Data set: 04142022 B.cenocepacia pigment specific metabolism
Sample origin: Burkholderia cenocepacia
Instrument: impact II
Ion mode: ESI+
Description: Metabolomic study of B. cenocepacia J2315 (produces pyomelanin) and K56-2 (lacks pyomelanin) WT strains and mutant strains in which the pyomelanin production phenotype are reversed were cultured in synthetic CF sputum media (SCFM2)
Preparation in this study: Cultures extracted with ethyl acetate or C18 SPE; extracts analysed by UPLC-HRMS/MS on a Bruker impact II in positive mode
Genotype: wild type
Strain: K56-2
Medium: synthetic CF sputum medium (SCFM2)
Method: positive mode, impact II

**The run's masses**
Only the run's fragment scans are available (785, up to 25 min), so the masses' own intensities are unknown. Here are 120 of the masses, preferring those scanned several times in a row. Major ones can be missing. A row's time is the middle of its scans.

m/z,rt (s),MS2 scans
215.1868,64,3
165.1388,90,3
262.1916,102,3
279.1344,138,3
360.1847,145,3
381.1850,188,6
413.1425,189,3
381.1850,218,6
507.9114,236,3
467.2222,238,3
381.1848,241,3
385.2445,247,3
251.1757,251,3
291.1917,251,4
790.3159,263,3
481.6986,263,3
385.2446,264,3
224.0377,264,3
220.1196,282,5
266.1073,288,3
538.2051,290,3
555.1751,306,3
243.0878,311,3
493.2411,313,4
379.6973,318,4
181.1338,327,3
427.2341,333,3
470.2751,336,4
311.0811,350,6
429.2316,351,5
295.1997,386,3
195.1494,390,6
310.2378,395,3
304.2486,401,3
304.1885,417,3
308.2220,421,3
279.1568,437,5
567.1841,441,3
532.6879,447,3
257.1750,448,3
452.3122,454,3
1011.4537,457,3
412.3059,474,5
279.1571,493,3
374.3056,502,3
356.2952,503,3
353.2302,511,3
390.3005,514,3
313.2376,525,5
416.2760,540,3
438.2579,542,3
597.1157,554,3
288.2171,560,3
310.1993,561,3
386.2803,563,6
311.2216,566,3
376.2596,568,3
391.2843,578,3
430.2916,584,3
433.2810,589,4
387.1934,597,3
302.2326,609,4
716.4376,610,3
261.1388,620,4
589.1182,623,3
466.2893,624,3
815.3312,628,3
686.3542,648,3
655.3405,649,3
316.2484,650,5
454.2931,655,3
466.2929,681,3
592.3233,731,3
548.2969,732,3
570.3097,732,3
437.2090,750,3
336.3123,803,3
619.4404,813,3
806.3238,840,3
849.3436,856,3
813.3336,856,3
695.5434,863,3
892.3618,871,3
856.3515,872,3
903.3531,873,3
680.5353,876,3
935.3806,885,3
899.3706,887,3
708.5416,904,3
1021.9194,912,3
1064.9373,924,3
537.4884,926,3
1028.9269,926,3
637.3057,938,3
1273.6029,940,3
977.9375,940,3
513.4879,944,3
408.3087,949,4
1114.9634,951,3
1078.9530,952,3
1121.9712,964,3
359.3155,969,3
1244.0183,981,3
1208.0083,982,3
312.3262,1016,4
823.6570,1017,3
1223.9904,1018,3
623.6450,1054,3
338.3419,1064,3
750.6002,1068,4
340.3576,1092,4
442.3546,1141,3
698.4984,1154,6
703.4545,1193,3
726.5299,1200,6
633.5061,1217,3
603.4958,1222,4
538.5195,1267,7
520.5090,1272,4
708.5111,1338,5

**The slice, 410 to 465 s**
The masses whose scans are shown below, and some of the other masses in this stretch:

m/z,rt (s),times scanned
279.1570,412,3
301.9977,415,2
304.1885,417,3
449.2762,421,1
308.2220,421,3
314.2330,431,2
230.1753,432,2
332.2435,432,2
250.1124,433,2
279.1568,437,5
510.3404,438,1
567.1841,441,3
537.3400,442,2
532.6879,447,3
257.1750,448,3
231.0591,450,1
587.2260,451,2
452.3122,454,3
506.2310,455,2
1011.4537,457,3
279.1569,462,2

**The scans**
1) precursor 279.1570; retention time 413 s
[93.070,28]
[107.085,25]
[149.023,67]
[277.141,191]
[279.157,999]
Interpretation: Ion formula probably C14H24NaO4+.

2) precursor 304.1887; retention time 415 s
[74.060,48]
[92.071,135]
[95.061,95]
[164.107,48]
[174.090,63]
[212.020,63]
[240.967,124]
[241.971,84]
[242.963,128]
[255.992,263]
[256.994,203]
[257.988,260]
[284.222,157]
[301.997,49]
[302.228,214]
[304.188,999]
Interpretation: Small ions: 164.107 C10H14NO+, 95.061 C5H7N2+, 92.071 C3H10NO2+, 74.060 C3H8NO+.

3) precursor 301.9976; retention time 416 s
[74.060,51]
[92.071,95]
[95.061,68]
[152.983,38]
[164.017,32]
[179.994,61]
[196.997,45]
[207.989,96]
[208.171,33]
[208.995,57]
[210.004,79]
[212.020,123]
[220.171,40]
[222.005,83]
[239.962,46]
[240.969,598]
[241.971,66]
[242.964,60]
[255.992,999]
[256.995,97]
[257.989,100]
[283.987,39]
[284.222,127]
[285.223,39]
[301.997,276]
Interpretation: Reads as metal adduct ion. Estimated probability 0.57.

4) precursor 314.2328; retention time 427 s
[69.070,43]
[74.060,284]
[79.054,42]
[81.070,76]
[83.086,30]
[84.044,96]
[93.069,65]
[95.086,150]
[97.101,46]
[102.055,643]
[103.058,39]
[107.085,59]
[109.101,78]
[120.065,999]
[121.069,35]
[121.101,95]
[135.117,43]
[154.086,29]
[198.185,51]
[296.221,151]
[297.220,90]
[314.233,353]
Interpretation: Composition C17H32NO4+; not identified further. Estimated probability 1.00. Likely class: Carboxylic acids and derivatives.
Annotated peaks:
  m/z 69.070 C5H9+
  m/z 74.060 C3H8NO+
  m/z 79.054 C6H7+
  m/z 81.070 C6H9+
  m/z 84.044 C4H6NO+
  m/z 93.069 C7H9+
  m/z 95.086 C7H11+
  m/z 97.101 C7H13+
  m/z 102.055 C4H8NO2+
  m/z 107.085 C8H11+
  m/z 109.101 C8H13+
  m/z 120.065 C4H10NO3+
  m/z 121.101 C9H13+
  m/z 135.117 C10H15+
  m/z 198.185 C12H24NO+
  m/z 314.233 C17H32NO4+ precursor

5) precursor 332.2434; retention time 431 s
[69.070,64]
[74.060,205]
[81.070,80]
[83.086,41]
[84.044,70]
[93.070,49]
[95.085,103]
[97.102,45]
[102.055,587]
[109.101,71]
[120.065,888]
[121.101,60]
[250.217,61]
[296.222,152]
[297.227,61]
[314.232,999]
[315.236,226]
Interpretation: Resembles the [M+H]+ spectrum of 3-hydroxyhexadecanoyl threonine (CCCCCCCCCCCCCC(O)CC(=O)NC(C(=O)O)C(C)O, m/z 374.2901); the precursor differs by -C3H6. Likely C17H33NO5, observed as [M+H]+. Likely change: C3H6 fewer (shorter chain). Treat the relationship as a lead only.
Annotated peaks:
  m/z 69.070 C5H9+
  m/z 74.060 C3H8NO+
  m/z 81.070 C6H9+
  m/z 83.086 C6H11+
  m/z 84.044 C4H6NO+
  m/z 93.070 C7H9+
  m/z 95.085 C7H11+
  m/z 97.102 C7H13+
  m/z 102.055 C4H8NO2+
  m/z 109.101 C8H13+
  m/z 120.065 C4H10NO3+
  m/z 121.101 C9H13+
  m/z 250.217 C16H28NO+
  m/z 296.222 C17H30NO3+ (2 H2O lost)
  m/z 314.232 C17H32NO4+ (H2O lost)

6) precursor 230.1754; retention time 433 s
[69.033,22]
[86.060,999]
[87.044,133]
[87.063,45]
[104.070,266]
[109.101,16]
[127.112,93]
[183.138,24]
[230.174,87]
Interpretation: Ion C12H24NO3+, likely [M+H]+ of C12H23NO3; structure open. Estimated probability 0.99. Likely class: Carboxylic acids and derivatives.
Annotated peaks:
  m/z 86.060 C4H8NO+
  m/z 87.044 C4H7O2+
  m/z 104.070 C4H10NO2+
  m/z 127.112 C8H15O+
  m/z 230.174 C12H24NO3+ precursor
Structure candidates for C12H23NO3 [M+H]+, most likely first:
  GABA-C8:0, CCCCCCCC(=O)NCCCC(=O)O (0.23)
  Gly-C10:0, CCCCCCCCCC(=O)NCC(=O)O (0.04)
  something else (0.73)

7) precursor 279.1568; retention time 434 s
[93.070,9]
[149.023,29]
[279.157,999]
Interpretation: Composition C14H24NaO4+; not identified further. A better scan would help confirm this.

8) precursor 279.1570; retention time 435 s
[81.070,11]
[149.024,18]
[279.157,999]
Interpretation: Ion formula probably C14H24NaO4+. A better scan would help confirm this.

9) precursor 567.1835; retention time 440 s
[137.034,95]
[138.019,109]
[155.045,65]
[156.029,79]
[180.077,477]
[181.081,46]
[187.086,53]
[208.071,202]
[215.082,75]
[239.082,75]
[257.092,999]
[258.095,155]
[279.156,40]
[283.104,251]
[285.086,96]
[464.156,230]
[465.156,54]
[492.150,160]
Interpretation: Ion formula probably C26H27N6O9+. Estimated probability 0.59.
Annotated peaks:
  m/z 137.034 C6H5N2O2+
  m/z 138.019 C6H4NO3+
  m/z 155.045 C6H7N2O3+
  m/z 156.029 C6H6NO4+
  m/z 180.077 C8H10N3O2+
  m/z 187.086 C11H11N2O+
  m/z 208.071 C9H10N3O3+
  m/z 215.082 C12H11N2O2+
  m/z 239.082 C14H11N2O2+
  m/z 257.092 C14H13N2O3+
  m/z 279.156 C12H19N6O2+
  m/z 283.104 C11H15N4O5+
  m/z 464.156 C23H22N5O6+
  m/z 492.150 C24H22N5O7+ (C2H5NO2 lost)

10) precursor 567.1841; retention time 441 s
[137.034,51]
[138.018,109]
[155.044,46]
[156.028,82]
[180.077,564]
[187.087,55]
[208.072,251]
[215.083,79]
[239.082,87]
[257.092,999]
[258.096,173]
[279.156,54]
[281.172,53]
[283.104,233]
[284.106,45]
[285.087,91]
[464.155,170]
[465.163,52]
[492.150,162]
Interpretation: Ion formula probably C26H27N6O9+. Estimated probability 0.59.
Annotated peaks:
  m/z 137.034 C6H5N2O2+
  m/z 138.018 C6H4NO3+
  m/z 156.028 C6H6NO4+
  m/z 180.077 C8H10N3O2+
  m/z 187.087 C11H11N2O+
  m/z 208.072 C9H10N3O3+
  m/z 239.082 C14H11N2O2+
  m/z 257.092 C14H13N2O3+
  m/z 279.156 C12H19N6O2+
  m/z 283.104 C11H15N4O5+
  m/z 285.087 C15H13N2O4+
  m/z 464.155 C23H22N5O6+
  m/z 492.150 C24H22N5O7+ (C2H5NO2 lost)

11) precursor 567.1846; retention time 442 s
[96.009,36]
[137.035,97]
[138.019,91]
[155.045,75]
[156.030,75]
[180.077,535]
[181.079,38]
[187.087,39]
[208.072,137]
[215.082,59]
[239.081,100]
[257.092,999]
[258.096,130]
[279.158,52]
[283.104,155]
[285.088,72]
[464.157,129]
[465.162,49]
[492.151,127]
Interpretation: Ion formula probably C26H27N6O9+. Estimated probability 0.59.
Annotated peaks:
  m/z 137.035 C6H5N2O2+
  m/z 138.019 C6H4NO3+
  m/z 155.045 C6H7N2O3+
  m/z 180.077 C8H10N3O2+
  m/z 208.072 C9H10N3O3+
  m/z 215.082 C12H11N2O2+
  m/z 239.081 C14H11N2O2+
  m/z 257.092 C14H13N2O3+
  m/z 283.104 C11H15N4O5+
  m/z 464.157 C23H22N5O6+
  m/z 492.151 C24H22N5O7+ (C2H5NO2 lost)

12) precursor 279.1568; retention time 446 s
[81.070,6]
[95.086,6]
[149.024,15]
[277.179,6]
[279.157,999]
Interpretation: Ion formula probably C14H24NaO4+.

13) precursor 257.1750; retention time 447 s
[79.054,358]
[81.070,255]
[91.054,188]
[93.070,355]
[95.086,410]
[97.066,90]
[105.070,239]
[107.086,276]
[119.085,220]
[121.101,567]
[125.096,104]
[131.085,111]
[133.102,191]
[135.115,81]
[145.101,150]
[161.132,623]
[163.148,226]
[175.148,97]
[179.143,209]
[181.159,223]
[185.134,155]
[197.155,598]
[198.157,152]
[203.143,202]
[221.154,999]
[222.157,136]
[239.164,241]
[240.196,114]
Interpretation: Ion C14H25O4+, likely [M+H]+ of C14H24O4; structure open. Estimated probability 0.77.
Annotated peaks:
  m/z 79.054 C6H7+
  m/z 81.070 C6H9+
  m/z 91.054 C7H7+
  m/z 93.070 C7H9+
  m/z 95.086 C7H11+
  m/z 97.066 C6H9O+
  m/z 105.070 C8H9+
  m/z 107.086 C8H11+
  m/z 119.085 C9H11+
  m/z 121.101 C9H13+
  m/z 125.096 C8H13O+
  m/z 131.085 C10H11+
  m/z 133.102 C10H13+
  m/z 145.101 C11H13+
  m/z 161.132 C12H17+
  m/z 163.148 C12H19+ (C2H6O4 lost)
  m/z 175.148 C13H19+
  m/z 179.143 C12H19O+ (C2H6O3 lost)
  m/z 181.159 C12H21O+ (C2H4O3 lost)
  m/z 197.155 C12H21O2+ (C2H4O2 lost)
  m/z 203.143 C14H19O+ (3 H2O lost)
  m/z 221.154 C14H21O2+ (2 H2O lost)
  m/z 239.164 C14H23O3+ (H2O lost)

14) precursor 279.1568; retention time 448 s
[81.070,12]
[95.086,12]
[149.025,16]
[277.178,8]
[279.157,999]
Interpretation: Ion formula probably C14H24NaO4+. A better scan would help confirm this.

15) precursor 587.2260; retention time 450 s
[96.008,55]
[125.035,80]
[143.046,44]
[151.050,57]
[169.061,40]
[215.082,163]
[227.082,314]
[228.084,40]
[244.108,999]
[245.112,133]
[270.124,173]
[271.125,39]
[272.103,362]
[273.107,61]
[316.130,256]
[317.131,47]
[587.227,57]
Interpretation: Small ions: 125.035 C5H5N2O2+, 96.008 C4H2NO2+.

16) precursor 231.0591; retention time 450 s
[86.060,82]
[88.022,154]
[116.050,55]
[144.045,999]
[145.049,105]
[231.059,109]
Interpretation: Tentatively 3-(4,5-dihydro-1,3-thiazole-2-carbonyl)-1H-indole, O=C(C1=NCCS1)c1c[nH]c2ccccc12 (C12H10N2OS, [M+H]+). Estimated probability 0.56. Likely class: Indoles and derivatives.
Annotated peaks:
  m/z 88.022 C3H6NS+
  m/z 116.050 C8H6N+
  m/z 144.045 C9H6NO+ (C3H5NS lost)
  m/z 231.059 C12H11N2OS+ precursor
Structure candidates for C12H10N2OS [M+H]+, most likely first:
  3-(4,5-dihydro-1,3-thiazole-2-carbonyl)-1H-indole, O=C(C1=NCCS1)c1c[nH]c2ccccc12 (0.56)
  something else (0.44)

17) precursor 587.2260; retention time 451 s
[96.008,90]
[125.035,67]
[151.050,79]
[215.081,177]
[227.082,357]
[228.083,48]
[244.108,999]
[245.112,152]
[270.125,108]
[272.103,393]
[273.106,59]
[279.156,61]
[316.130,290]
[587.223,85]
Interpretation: Small ions: 125.035 C5H5N2O2+, 96.008 C4H2NO2+.

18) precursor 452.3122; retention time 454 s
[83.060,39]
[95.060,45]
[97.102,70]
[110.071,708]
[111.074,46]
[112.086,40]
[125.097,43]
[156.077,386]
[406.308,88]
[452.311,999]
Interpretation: Ion C24H42N3O5+, likely [M+H]+ of C24H41N3O5; structure open. Estimated probability 0.93.
Annotated peaks:
  m/z 83.060 C4H7N2+
  m/z 95.060 C5H7N2+
  m/z 97.102 C7H13+
  m/z 110.071 C5H8N3+
  m/z 112.086 C5H10N3+
  m/z 156.077 C6H10N3O2+
  m/z 406.308 C23H40N3O3+ (CH2O2 lost)
  m/z 452.311 C24H42N3O5+ precursor
Structure candidates for C24H41N3O5 [M+H]+, most likely first:
  O=C(O)CCCCCCCCCCCCCCCCC(=O)NC(Cc1cnc[nH]1)C(=O)O (in silico) (0.12)
  O=C(CCCCCCCC1OC1CCCCCCCCO)NC(Cc1cnc[nH]1)C(=O)O (in silico) (0.04)
  something else (0.84)

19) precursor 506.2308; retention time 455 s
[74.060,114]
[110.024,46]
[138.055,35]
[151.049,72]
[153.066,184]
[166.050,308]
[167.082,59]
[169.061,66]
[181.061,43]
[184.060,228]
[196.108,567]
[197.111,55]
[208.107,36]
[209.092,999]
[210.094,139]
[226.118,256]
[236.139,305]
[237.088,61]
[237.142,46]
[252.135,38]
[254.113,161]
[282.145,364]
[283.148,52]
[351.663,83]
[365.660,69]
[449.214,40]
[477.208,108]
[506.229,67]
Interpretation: Small ions: 169.061 C7H9N2O3+, 153.066 C7H9N2O2+, 74.060 C3H8NO+.

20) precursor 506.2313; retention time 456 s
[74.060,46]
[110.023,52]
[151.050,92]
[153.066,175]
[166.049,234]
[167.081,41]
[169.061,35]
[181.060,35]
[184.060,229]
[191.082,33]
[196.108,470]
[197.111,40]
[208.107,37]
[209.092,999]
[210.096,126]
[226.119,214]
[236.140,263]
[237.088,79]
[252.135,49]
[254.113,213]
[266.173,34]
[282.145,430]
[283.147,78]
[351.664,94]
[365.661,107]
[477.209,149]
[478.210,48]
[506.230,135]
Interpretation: Small ions: 166.049 C8H8NO3+, 153.066 C7H9N2O2+, 110.023 C5H4NO2+.

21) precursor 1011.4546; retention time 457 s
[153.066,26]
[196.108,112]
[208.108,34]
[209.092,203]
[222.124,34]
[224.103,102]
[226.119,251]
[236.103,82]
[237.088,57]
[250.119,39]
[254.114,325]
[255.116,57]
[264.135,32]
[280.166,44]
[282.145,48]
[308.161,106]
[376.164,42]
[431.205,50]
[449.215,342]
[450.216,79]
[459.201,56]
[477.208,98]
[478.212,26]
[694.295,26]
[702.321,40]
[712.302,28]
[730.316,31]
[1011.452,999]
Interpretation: Small ions: 153.066 C7H9N2O2+.

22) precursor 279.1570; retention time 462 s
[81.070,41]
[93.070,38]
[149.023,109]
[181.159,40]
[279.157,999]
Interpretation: Ion formula probably C14H24NaO4+. A better scan would help confirm this. Estimated probability 0.89.
Annotated peaks:
  m/z 81.070 C6H9+
  m/z 93.070 C7H9+
  m/z 181.159 C12H21O+ (C2H3NaO3 lost)
  m/z 279.157 C14H24NaO4+ precursor
Structure candidates for C14H24O4 [M+Na]+, most likely first:
  CC(=O)OC1CC(C(C)C)C(OC(C)=O)CC1C (0.20)
  [2-(1-acetyloxypentyl)cyclopentyl] acetate, CCCCC(OC(C)=O)C1CCCC1OC(C)=O (0.04)
  something else (0.76)

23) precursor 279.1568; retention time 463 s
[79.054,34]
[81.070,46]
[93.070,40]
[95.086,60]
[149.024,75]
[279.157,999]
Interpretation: Ion formula probably C14H24NaO4+. A better scan would help confirm this. Estimated probability 0.89.
Annotated peaks:
  m/z 79.054 C6H7+
  m/z 81.070 C6H9+
  m/z 93.070 C7H9+
  m/z 95.086 C7H11+
  m/z 279.157 C14H24NaO4+ precursor
Structure candidates for C14H24O4 [M+Na]+, most likely first:
  CC(=O)OC1CC(C(C)C)C(OC(C)=O)CC1C (0.20)
  [2-(1-acetyloxypentyl)cyclopentyl] acetate, CCCCC(OC(C)=O)C1CCCC1OC(C)=O (0.04)
  something else (0.76)

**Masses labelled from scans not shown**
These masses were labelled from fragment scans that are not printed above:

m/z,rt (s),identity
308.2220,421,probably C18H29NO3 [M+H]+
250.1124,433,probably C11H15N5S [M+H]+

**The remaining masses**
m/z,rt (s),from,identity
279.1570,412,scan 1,tentatively C14H24NaO4+
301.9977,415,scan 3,probably a metal adduct ion
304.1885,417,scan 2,not assigned
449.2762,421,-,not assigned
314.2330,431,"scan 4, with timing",probably [M+H-H2O]+ of the molecule that gives 332.2435 (C17H33NO5)
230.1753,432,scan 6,probably C12H23NO3 [M+H]+
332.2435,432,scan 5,probably C17H33NO5 [M+H]+
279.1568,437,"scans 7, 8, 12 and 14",probably C14H24NaO4+
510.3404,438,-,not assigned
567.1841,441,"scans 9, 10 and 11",tentatively C26H27N6O9+
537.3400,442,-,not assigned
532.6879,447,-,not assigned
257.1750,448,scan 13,probably C14H24O4 [M+H]+
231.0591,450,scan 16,"tentatively 3-(4,5-dihydro-1,3-thiazole-2-carbonyl)-1H-indole, C12H10N2OS [M+H]+"
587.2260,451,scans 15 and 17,not assigned
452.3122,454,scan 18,probably C24H41N3O5 [M+H]+
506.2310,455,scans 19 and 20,not assigned
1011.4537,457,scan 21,not assigned
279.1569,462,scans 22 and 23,tentatively C14H24NaO4+

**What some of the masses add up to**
- At 432 s, 2 masses probably come from one molecule, C17H33NO5: 332.2435 [M+H]+ and 314.2330 [M+H-H2O]+.